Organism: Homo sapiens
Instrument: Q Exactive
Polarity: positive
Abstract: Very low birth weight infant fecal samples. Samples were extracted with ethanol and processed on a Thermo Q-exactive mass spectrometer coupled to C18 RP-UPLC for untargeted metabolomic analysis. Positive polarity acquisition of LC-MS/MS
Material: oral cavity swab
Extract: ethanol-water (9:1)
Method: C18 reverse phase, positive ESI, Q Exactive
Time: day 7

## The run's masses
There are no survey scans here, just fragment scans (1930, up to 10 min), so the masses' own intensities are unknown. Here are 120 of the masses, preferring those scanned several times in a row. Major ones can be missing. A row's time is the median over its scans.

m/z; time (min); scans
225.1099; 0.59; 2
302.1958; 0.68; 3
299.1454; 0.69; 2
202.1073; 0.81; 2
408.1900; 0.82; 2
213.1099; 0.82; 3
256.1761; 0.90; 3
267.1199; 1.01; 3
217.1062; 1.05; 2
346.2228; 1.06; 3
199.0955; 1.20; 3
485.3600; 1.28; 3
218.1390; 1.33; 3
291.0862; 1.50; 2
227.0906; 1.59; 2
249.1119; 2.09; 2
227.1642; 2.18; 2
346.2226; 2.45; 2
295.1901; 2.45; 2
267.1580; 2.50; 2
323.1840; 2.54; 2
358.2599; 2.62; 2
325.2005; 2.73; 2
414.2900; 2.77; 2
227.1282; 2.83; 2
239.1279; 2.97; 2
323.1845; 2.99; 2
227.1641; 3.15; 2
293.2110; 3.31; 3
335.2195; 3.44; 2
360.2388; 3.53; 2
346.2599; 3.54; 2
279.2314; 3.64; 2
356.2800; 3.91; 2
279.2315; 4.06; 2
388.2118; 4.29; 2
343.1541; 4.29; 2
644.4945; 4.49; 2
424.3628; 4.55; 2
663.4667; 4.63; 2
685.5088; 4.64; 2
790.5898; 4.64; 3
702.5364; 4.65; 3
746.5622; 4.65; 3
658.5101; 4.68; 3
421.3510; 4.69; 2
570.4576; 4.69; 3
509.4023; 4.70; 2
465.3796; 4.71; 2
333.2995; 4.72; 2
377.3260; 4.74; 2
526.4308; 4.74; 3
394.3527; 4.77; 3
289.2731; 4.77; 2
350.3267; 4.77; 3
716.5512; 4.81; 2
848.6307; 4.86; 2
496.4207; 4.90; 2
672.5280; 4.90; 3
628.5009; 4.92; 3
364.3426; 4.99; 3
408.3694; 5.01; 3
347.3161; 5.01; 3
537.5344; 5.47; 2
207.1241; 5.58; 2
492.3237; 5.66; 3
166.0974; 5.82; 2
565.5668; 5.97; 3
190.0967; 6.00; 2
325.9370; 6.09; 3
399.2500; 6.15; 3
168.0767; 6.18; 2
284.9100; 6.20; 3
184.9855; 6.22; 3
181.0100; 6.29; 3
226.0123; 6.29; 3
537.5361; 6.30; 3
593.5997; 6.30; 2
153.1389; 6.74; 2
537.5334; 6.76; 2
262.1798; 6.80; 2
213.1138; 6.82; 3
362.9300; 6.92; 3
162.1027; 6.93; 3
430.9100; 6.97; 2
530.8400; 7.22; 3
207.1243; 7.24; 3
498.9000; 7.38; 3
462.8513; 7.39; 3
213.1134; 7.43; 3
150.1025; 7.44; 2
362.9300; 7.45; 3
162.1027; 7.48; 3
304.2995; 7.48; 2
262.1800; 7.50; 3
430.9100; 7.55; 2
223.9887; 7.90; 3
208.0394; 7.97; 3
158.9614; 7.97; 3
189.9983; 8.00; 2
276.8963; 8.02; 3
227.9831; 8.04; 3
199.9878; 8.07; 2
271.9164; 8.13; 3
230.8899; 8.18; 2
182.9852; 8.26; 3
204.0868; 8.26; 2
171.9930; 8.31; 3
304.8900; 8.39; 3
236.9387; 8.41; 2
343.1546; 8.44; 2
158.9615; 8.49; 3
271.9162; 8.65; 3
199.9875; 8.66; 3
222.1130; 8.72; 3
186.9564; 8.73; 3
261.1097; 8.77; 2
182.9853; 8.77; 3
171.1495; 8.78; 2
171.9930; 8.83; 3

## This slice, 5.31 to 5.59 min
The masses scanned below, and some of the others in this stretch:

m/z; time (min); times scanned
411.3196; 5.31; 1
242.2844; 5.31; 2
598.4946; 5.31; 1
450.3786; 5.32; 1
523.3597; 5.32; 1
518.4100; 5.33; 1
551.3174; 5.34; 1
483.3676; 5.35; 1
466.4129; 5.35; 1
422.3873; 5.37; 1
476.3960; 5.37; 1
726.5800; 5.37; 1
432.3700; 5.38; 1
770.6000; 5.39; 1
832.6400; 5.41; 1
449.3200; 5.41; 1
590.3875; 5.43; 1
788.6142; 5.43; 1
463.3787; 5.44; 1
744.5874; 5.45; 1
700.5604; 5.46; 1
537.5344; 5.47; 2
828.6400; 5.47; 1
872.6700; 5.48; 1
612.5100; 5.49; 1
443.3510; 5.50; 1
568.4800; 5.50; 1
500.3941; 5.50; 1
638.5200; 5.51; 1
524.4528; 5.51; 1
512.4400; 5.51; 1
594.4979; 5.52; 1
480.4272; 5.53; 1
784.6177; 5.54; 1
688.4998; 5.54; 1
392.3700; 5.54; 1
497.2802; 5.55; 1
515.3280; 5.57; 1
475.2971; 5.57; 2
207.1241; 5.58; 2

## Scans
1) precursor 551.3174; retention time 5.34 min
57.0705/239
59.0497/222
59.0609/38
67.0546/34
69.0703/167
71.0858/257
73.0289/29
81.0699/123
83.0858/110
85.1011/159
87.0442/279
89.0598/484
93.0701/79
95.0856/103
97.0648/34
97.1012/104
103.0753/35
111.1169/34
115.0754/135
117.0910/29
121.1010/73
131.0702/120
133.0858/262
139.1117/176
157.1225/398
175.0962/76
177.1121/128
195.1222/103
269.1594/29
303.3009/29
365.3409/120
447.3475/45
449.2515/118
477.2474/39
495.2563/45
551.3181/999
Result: Small ions: 121.1010 C9H13+, 111.1169 C8H15+, 97.1012 C7H13+, 95.0856 C7H11+, 93.0701 C7H9+, 89.0598 C4H9O2+, 87.0442 C4H7O2+, 85.1011 C6H13+, 83.0858 C6H11+, 81.0699 C6H9+, 73.0289 C3H5O2+, 71.0858 C5H11+, 69.0703 C5H9+, 67.0546 C5H7+, 59.0609 C2H7N2+, 59.0497 C3H7O+, 57.0705 C4H9+. Candidate ion formulas, none certain: C25H47N2O11+, score 0.21. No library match.

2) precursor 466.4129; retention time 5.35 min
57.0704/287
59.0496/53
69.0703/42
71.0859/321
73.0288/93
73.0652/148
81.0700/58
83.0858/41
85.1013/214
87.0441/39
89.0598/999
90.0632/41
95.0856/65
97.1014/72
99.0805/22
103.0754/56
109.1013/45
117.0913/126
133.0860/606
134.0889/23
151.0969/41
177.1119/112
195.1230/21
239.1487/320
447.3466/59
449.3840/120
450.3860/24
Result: Tentatively CCCCCCCCCCCCCCCOCCOCCOCCOCCOCCO or a related isomer (C25H52O6, [M+NH4]+). (p = 0.54).
Peaks: 57.0704: C4H9+ | 59.0496: C3H7O+ | 69.0703: C5H9+ | 71.0859: C5H11+ | 73.0288: C3H5O2+ | 73.0652: C4H9O+ | 81.0700: C6H9+ | 83.0858: C6H11+ | 85.1013: C6H13+ | 95.0856: C7H11+ | 97.1014: C7H13+ | 103.0754: C5H11O2+ | 109.1013: C8H13+ | 117.0913: C6H13O2+ | 151.0969: C6H15O4+ | 239.1487: C10H23O6+ | 449.3840: C25H53O6+ (NH3 lost)

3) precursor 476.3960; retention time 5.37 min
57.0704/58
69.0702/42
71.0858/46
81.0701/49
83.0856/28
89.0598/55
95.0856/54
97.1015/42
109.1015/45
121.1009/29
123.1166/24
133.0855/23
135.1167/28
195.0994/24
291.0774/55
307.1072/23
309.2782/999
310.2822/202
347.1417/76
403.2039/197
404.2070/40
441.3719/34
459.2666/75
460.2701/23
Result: Composition C26H54NO6+; not identified further. Some main peaks are unassigned, so the spectrum may be mixed.

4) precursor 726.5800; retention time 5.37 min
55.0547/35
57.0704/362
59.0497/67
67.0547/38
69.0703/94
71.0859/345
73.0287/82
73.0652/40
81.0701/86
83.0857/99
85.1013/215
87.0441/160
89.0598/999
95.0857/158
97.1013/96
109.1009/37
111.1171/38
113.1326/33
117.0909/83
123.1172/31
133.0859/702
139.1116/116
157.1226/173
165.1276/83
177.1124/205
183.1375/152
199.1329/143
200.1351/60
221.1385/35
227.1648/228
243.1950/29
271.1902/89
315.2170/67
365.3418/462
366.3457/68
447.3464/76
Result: Small ions: 97.1013 C7H13+, 95.0857 C7H11+, 89.0598 C4H9O2+, 87.0441 C4H7O2+, 85.1013 C6H13+, 83.0857 C6H11+, 81.0701 C6H9+, 73.0287 C3H5O2+, 71.0859 C5H11+, 69.0703 C5H9+, 59.0497 C3H7O+, 57.0704 C4H9+. No confident formula. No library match.

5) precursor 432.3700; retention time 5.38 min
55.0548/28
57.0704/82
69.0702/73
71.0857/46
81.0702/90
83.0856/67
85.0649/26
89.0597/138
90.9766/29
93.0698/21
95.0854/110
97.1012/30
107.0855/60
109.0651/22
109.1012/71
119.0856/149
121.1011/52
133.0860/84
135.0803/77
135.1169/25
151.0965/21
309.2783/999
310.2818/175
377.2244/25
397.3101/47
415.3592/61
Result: Composition C24H50NO5+; not identified further. Some main peaks are unassigned, so the spectrum may be mixed.

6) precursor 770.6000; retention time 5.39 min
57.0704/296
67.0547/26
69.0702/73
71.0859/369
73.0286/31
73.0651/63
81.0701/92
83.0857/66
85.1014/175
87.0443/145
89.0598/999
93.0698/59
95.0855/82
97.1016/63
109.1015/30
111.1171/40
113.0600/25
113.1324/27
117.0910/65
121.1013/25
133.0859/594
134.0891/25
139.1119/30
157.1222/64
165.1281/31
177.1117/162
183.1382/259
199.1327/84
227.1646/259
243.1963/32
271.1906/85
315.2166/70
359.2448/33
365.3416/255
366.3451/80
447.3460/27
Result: Ion C40H84NO12+, likely [M+NH4]+ of C40H80O12; structure open. This scan alone may not settle the call. (p = 0.77).
Peaks: 57.0704: C4H9+ | 69.0702: C5H9+ | 71.0859: C5H11+ | 73.0651: C4H9O+ | 81.0701: C6H9+ | 83.0857: C6H11+ | 85.1014: C6H13+ | 87.0443: C4H7O2+ | 89.0598: C4H9O2+ | 93.0698: C7H9+ | 95.0855: C7H11+ | 97.1016: C7H13+ | 117.0910: C6H13O2+ | 133.0859: C6H13O3+ | 157.1222: C9H17O2+ | 177.1117: C8H17O4+ | 183.1382: C11H19O2+ | 199.1327: C11H19O3+ | 227.1646: C13H23O3+ | 271.1906: C15H27O4+ | 315.2166: C17H31O5+ | 365.3416: C24H45O2+
Possible structures for C40H80O12 [M+NH4]+ (probability): CCCCCCCCC=CCCCCCCCCOCCOCCOCCOCCOCCOCCOCCOCCOCCOCCOCCO (in silico) (15%) | none of these (85%)

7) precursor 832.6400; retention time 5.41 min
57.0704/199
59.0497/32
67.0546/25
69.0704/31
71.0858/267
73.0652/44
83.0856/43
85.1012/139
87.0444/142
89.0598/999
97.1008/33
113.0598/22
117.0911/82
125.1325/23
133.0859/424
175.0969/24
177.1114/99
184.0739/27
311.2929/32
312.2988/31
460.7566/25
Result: Ion C42H90NO14+, likely [M+NH4]+ of C42H86O14; structure open. (p = 0.86).
Peaks: 57.0704: C4H9+ | 71.0858: C5H11+ | 73.0652: C4H9O+ | 83.0856: C6H11+ | 85.1012: C6H13+ | 87.0444: C4H7O2+ | 89.0598: C4H9O2+ | 117.0911: C6H13O2+ | 133.0859: C6H13O3+ | 177.1114: C8H17O4+
Possible structures for C42H86O14 [M+NH4]+ (probability): CCCCCCCCCCCCCCCCOCCOCCOCCOCCOCCOCCOCCOCCOCCOCCOCCOCCOCCO (46%) | none of these (54%)

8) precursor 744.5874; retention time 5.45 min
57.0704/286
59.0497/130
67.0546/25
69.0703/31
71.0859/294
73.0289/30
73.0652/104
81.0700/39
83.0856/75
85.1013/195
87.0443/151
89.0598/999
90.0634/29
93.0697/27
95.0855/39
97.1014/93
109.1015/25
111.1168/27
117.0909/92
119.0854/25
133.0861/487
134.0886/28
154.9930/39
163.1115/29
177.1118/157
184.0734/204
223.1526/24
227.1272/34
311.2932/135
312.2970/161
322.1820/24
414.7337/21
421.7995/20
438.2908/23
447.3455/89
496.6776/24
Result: Tentatively CCCCCCCCCCCCCCCCOCCOCCOCCOCCOCCOCCOCCOCCOCCOCCOCCO or a related isomer (C38H78O12, [M+NH4]+). (p = 0.63).
Peaks: 57.0704: C4H9+ | 59.0497: C3H7O+ | 71.0859: C5H11+ | 73.0652: C4H9O+ | 83.0856: C6H11+ | 85.1013: C6H13+ | 87.0443: C4H7O2+ | 89.0598: C4H9O2+ | 97.1014: C7H13+ | 117.0909: C6H13O2+ | 133.0861: C6H13O3+ | 177.1118: C8H17O4+ | 311.2932: C20H39O2+

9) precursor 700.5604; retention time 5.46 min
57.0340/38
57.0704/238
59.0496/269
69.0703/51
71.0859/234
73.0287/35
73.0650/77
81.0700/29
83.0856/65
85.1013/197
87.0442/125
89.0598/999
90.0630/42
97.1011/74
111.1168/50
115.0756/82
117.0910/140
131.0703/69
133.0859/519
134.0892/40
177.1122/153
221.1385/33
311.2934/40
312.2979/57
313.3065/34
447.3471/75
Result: Ion formula probably C36H78NO11+. (p = 0.77).
Peaks: 57.0704: C4H9+ | 59.0496: C3H7O+ | 69.0703: C5H9+ | 71.0859: C5H11+ | 73.0650: C4H9O+ | 83.0856: C6H11+ | 85.1013: C6H13+ | 87.0442: C4H7O2+ | 89.0598: C4H9O2+ | 97.1011: C7H13+ | 111.1168: C8H15+ | 115.0756: C6H11O2+ | 117.0910: C6H13O2+ | 131.0703: C6H11O3+ | 133.0859: C6H13O3+ | 177.1122: C8H17O4+
Possible structures for C36H74O11 [M+NH4]+ (probability): CCCCCCCCCCCCCCCCOCCOCCOCCOCCOCCOCCOCCOCCOCCOCCO (4%) | CCCCCCCCCCCCOCC(C)OCC(C)OCC(C)OCC(C)OCCOCCOCCOCCOCCOCCO (4%) | CCCCCCCCCCCCCCOCC(C)OCC(C)OCCOCCOCCOCCOCCOCCOCCOCCO (in silico) (3%) | none of these (89%)

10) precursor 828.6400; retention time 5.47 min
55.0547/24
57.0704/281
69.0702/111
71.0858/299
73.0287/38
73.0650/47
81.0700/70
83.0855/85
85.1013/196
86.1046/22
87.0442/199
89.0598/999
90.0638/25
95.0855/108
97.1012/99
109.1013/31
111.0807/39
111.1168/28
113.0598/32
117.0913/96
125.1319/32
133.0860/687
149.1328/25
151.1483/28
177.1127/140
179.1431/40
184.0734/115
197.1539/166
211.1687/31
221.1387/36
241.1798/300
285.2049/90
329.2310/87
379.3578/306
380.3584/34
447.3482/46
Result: Ion C43H90NO13+, likely [M+NH4]+ of C43H86O13; structure open. (p = 0.80).
Peaks: 57.0704: C4H9+ | 69.0702: C5H9+ | 71.0858: C5H11+ | 73.0650: C4H9O+ | 81.0700: C6H9+ | 83.0855: C6H11+ | 85.1013: C6H13+ | 87.0442: C4H7O2+ | 89.0598: C4H9O2+ | 95.0855: C7H11+ | 97.1012: C7H13+ | 117.0913: C6H13O2+ | 133.0860: C6H13O3+ | 177.1127: C8H17O4+ | 179.1431: C12H19O+ | 197.1539: C12H21O2+ | 241.1798: C14H25O3+ | 285.2049: C16H29O4+ | 329.2310: C18H33O5+ | 379.3578: C25H47O2+ | 447.3482: C28H47O4+

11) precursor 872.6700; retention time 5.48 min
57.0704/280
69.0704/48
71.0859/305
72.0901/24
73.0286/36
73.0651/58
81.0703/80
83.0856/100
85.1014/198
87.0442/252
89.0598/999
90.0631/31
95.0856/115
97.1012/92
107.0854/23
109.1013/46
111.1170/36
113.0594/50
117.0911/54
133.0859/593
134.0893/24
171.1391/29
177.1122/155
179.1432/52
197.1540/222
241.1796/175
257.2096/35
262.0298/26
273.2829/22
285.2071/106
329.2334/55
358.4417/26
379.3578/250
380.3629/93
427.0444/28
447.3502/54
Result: Small ions: 97.1012 C7H13+, 95.0856 C7H11+, 89.0598 C4H9O2+, 87.0442 C4H7O2+, 85.1014 C6H13+, 83.0856 C6H11+, 81.0703 C6H9+, 73.0651 C4H9O+, 71.0859 C5H11+, 57.0704 C4H9+. No confident formula. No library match.

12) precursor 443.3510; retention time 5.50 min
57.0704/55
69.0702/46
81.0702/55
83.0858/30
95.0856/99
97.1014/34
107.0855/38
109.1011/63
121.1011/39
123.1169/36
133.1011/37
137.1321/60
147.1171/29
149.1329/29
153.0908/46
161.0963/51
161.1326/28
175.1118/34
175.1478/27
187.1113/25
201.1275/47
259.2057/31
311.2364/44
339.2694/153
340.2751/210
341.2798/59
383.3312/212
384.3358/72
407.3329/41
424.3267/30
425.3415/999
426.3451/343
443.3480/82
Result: Ion formula probably C29H47O3+. This ion alone may not settle the call. (p = 0.58).
Peaks: 57.0704: C4H9+ | 69.0702: C5H9+ | 81.0702: C6H9+ | 95.0856: C7H11+ | 109.1011: C8H13+ | 137.1321: C10H17+ | 153.0908: C9H13O2+ | 161.0963: C11H13O+ | 201.1275: C14H17O+ | 311.2364: C22H31O+ | 339.2694: C24H35O+ | 340.2751: C24H36O+• | 383.3312: C27H43O+ (C2H4O2 lost) | 407.3329: C29H43O+ (2 H2O lost) | 425.3415: C29H45O2+ (H2O lost) | 443.3480: C29H47O3+ (precursor)

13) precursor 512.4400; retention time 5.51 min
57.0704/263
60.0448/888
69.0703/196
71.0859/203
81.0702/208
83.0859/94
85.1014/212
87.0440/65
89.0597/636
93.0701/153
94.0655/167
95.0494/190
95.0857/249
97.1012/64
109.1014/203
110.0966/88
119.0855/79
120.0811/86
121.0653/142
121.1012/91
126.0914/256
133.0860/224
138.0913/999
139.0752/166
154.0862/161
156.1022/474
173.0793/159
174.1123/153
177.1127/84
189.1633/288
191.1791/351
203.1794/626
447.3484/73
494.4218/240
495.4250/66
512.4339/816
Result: Small ions: 156.1022 C8H14NO2+, 121.1012 C9H13+, 121.0653 C8H9O+, 120.0811 C8H10N+, 119.0855 C9H11+, 110.0966 C7H12N+, 109.1014 C8H13+, 97.1012 C7H13+, 95.0857 C7H11+, 95.0494 C6H7O+, 94.0655 C6H8N+, 93.0701 C7H9+, 89.0597 C4H9O2+, 87.0440 C4H7O2+, 85.1014 C6H13+, 83.0859 C6H11+, 81.0702 C6H9+, 71.0859 C5H11+, 69.0703 C5H9+, 60.0448 C2H6NO+, 57.0704 C4H9+. No confident formula. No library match.

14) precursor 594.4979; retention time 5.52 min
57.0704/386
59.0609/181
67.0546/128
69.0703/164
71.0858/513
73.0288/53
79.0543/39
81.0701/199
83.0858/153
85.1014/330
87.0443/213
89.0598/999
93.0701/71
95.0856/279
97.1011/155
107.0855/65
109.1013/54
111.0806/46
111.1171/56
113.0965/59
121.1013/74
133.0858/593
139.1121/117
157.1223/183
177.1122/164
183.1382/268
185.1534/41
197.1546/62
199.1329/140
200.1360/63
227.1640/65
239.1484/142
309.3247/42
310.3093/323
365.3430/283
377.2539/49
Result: Small ions: 139.1121 C9H15O+, 121.1013 C9H13+, 113.0965 C7H13O+, 111.1171 C8H15+, 109.1013 C8H13+, 107.0855 C8H11+, 97.1011 C7H13+, 95.0856 C7H11+, 93.0701 C7H9+, 89.0598 C4H9O2+, 87.0443 C4H7O2+, 85.1014 C6H13+, 83.0858 C6H11+, 81.0701 C6H9+, 73.0288 C3H5O2+, 71.0858 C5H11+, 69.0703 C5H9+, 67.0546 C5H7+, 59.0609 C2H7N2+, 57.0704 C4H9+. No confident formula. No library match.

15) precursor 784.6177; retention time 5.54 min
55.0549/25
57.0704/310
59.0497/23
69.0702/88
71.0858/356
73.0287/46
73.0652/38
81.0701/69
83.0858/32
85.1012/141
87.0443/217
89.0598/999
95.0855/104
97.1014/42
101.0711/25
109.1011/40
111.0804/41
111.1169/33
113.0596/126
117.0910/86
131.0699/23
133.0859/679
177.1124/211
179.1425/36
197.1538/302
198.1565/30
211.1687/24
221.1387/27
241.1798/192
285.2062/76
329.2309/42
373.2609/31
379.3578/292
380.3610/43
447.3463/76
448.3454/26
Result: Small ions: 95.0855 C7H11+, 89.0598 C4H9O2+, 87.0443 C4H7O2+, 85.1012 C6H13+, 81.0701 C6H9+, 71.0858 C5H11+, 69.0702 C5H9+, 57.0704 C4H9+. No confident formula. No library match.

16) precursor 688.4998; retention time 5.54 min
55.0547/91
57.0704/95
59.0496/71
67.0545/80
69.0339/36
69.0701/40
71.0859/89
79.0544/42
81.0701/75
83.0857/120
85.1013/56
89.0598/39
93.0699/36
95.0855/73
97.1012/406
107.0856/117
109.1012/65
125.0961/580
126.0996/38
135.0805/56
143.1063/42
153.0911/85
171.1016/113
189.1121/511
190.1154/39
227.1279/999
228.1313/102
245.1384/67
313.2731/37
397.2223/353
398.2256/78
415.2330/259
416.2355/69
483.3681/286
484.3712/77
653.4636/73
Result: Ion formula probably C37H70NO10+.
Peaks: 55.0547: C4H7+ | 57.0704: C4H9+ | 59.0496: C3H7O+ | 67.0545: C5H7+ | 69.0701: C5H9+ | 71.0859: C5H11+ | 79.0544: C6H7+ | 81.0701: C6H9+ | 83.0857: C6H11+ | 85.1013: C6H13+ | 95.0855: C7H11+ | 97.1012: C7H13+ | 107.0856: C8H11+ | 109.1012: C8H13+ | 125.0961: C8H13O+ | 135.0805: C9H11O+ | 143.1063: C8H15O2+ | 153.0911: C9H13O2+ | 171.1016: C9H15O3+ | 189.1121: C9H17O4+ | 227.1279: C12H19O4+ | 245.1384: C12H21O5+ | 415.2330: C21H35O8+ | 483.3681: C28H51O6+ | 653.4636: C37H65O9+ (H2O + NH3 lost)

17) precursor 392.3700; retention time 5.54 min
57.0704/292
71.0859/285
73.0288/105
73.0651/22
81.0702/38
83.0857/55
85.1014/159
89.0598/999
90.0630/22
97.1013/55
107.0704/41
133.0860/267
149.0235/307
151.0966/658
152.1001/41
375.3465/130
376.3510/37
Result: Small ions: 97.1013 C7H13+, 89.0598 C4H9O2+, 85.1014 C6H13+, 83.0857 C6H11+, 73.0288 C3H5O2+, 71.0859 C5H11+, 57.0704 C4H9+. No confident formula. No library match.

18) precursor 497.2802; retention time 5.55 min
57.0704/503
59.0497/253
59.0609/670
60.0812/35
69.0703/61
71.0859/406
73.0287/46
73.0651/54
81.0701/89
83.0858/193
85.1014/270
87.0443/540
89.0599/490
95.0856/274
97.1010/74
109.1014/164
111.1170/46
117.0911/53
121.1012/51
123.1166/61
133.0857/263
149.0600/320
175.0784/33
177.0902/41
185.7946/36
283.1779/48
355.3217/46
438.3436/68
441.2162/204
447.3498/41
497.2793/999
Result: Ion C28H43NaO4P+, likely [M+Na]+ of C28H43O4P; structure open. This ion alone may not settle the call. (p = 0.81).
Peaks: 57.0704: C4H9+ | 59.0497: C3H7O+ | 69.0703: C5H9+ | 71.0859: C5H11+ | 73.0651: C4H9O+ | 81.0701: C6H9+ | 83.0858: C6H11+ | 85.1014: C6H13+ | 95.0856: C7H11+ | 97.1010: C7H13+ | 109.1014: C8H13+ | 111.1170: C8H15+ | 121.1012: C9H13+ | 123.1166: C9H15+ | 441.2162: C24H35NaO4P+ (C4H8 lost) | 497.2793: C28H43NaO4P+ (precursor)

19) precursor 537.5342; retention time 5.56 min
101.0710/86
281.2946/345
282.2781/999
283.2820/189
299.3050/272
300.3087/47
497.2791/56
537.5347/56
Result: Tentatively N-[2-(hexadecanoylamino)ethyl]hexadecanamide, CCCCCCCCCCCCCCCC(=O)NCCNC(=O)CCCCCCCCCCCCCCC or a related isomer (C34H68N2O2, [M+H]+). (p = 0.68). Class: Fatty Acyls.
Peaks: 101.0710: C4H9N2O+ | 281.2946: C18H37N2+ | 282.2781: C18H36NO+ | 299.3050: C18H39N2O+ | 537.5347: C34H69N2O2+ (precursor)

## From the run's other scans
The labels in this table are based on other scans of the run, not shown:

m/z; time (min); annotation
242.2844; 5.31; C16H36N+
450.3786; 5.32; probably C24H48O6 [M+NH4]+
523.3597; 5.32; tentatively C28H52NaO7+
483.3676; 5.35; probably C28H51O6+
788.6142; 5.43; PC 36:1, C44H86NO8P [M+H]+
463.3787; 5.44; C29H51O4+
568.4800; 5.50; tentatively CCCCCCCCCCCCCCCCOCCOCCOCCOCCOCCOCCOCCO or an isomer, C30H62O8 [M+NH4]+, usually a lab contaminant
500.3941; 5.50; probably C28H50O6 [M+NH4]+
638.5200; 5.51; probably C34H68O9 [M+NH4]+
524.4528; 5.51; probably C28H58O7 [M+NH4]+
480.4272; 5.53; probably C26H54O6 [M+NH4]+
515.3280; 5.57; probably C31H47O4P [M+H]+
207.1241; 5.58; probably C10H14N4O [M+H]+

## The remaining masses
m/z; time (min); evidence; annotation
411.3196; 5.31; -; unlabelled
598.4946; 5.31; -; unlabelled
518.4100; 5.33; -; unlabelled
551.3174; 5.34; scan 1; unlabelled
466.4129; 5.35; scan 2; tentatively CCCCCCCCCCCCCCCOCCOCCOCCOCCOCCO or an isomer, C25H52O6 [M+NH4]+, usually a lab contaminant
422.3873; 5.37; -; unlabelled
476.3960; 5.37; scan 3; probably C26H54NO6+ (the spectrum may be mixed)
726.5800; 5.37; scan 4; unlabelled
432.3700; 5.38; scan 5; probably C24H50NO5+ (the spectrum may be mixed)
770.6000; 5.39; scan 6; probably C40H80O12 [M+NH4]+
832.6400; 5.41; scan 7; probably C42H86O14 [M+NH4]+
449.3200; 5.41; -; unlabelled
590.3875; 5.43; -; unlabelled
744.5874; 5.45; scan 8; tentatively CCCCCCCCCCCCCCCCOCCOCCOCCOCCOCCOCCOCCOCCOCCOCCOCCO or an isomer, C38H78O12 [M+NH4]+, usually a lab contaminant
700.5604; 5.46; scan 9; tentatively C36H78NO11+
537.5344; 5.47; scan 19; tentatively N-[2-(hexadecanoylamino)ethyl]hexadecanamide or an isomer, C34H68N2O2 [M+H]+, usually a lab contaminant
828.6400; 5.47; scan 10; probably C43H86O13 [M+NH4]+
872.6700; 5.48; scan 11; unlabelled
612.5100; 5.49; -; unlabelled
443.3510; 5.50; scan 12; tentatively C29H47O3+
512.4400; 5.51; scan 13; unlabelled
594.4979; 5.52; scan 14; unlabelled
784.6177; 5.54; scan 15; unlabelled
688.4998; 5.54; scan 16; tentatively C37H70NO10+
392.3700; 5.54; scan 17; unlabelled
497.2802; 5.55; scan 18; probably C28H43O4P [M+Na]+
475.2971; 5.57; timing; probably [M+H]+ of the molecule that gives 497.2802 (C28H43O4P)

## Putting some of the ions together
- At 5.55 min, 2 masses probably come from one molecule, C28H43O4P: 497.2802 [M+Na]+ and 475.2971 [M+H]+.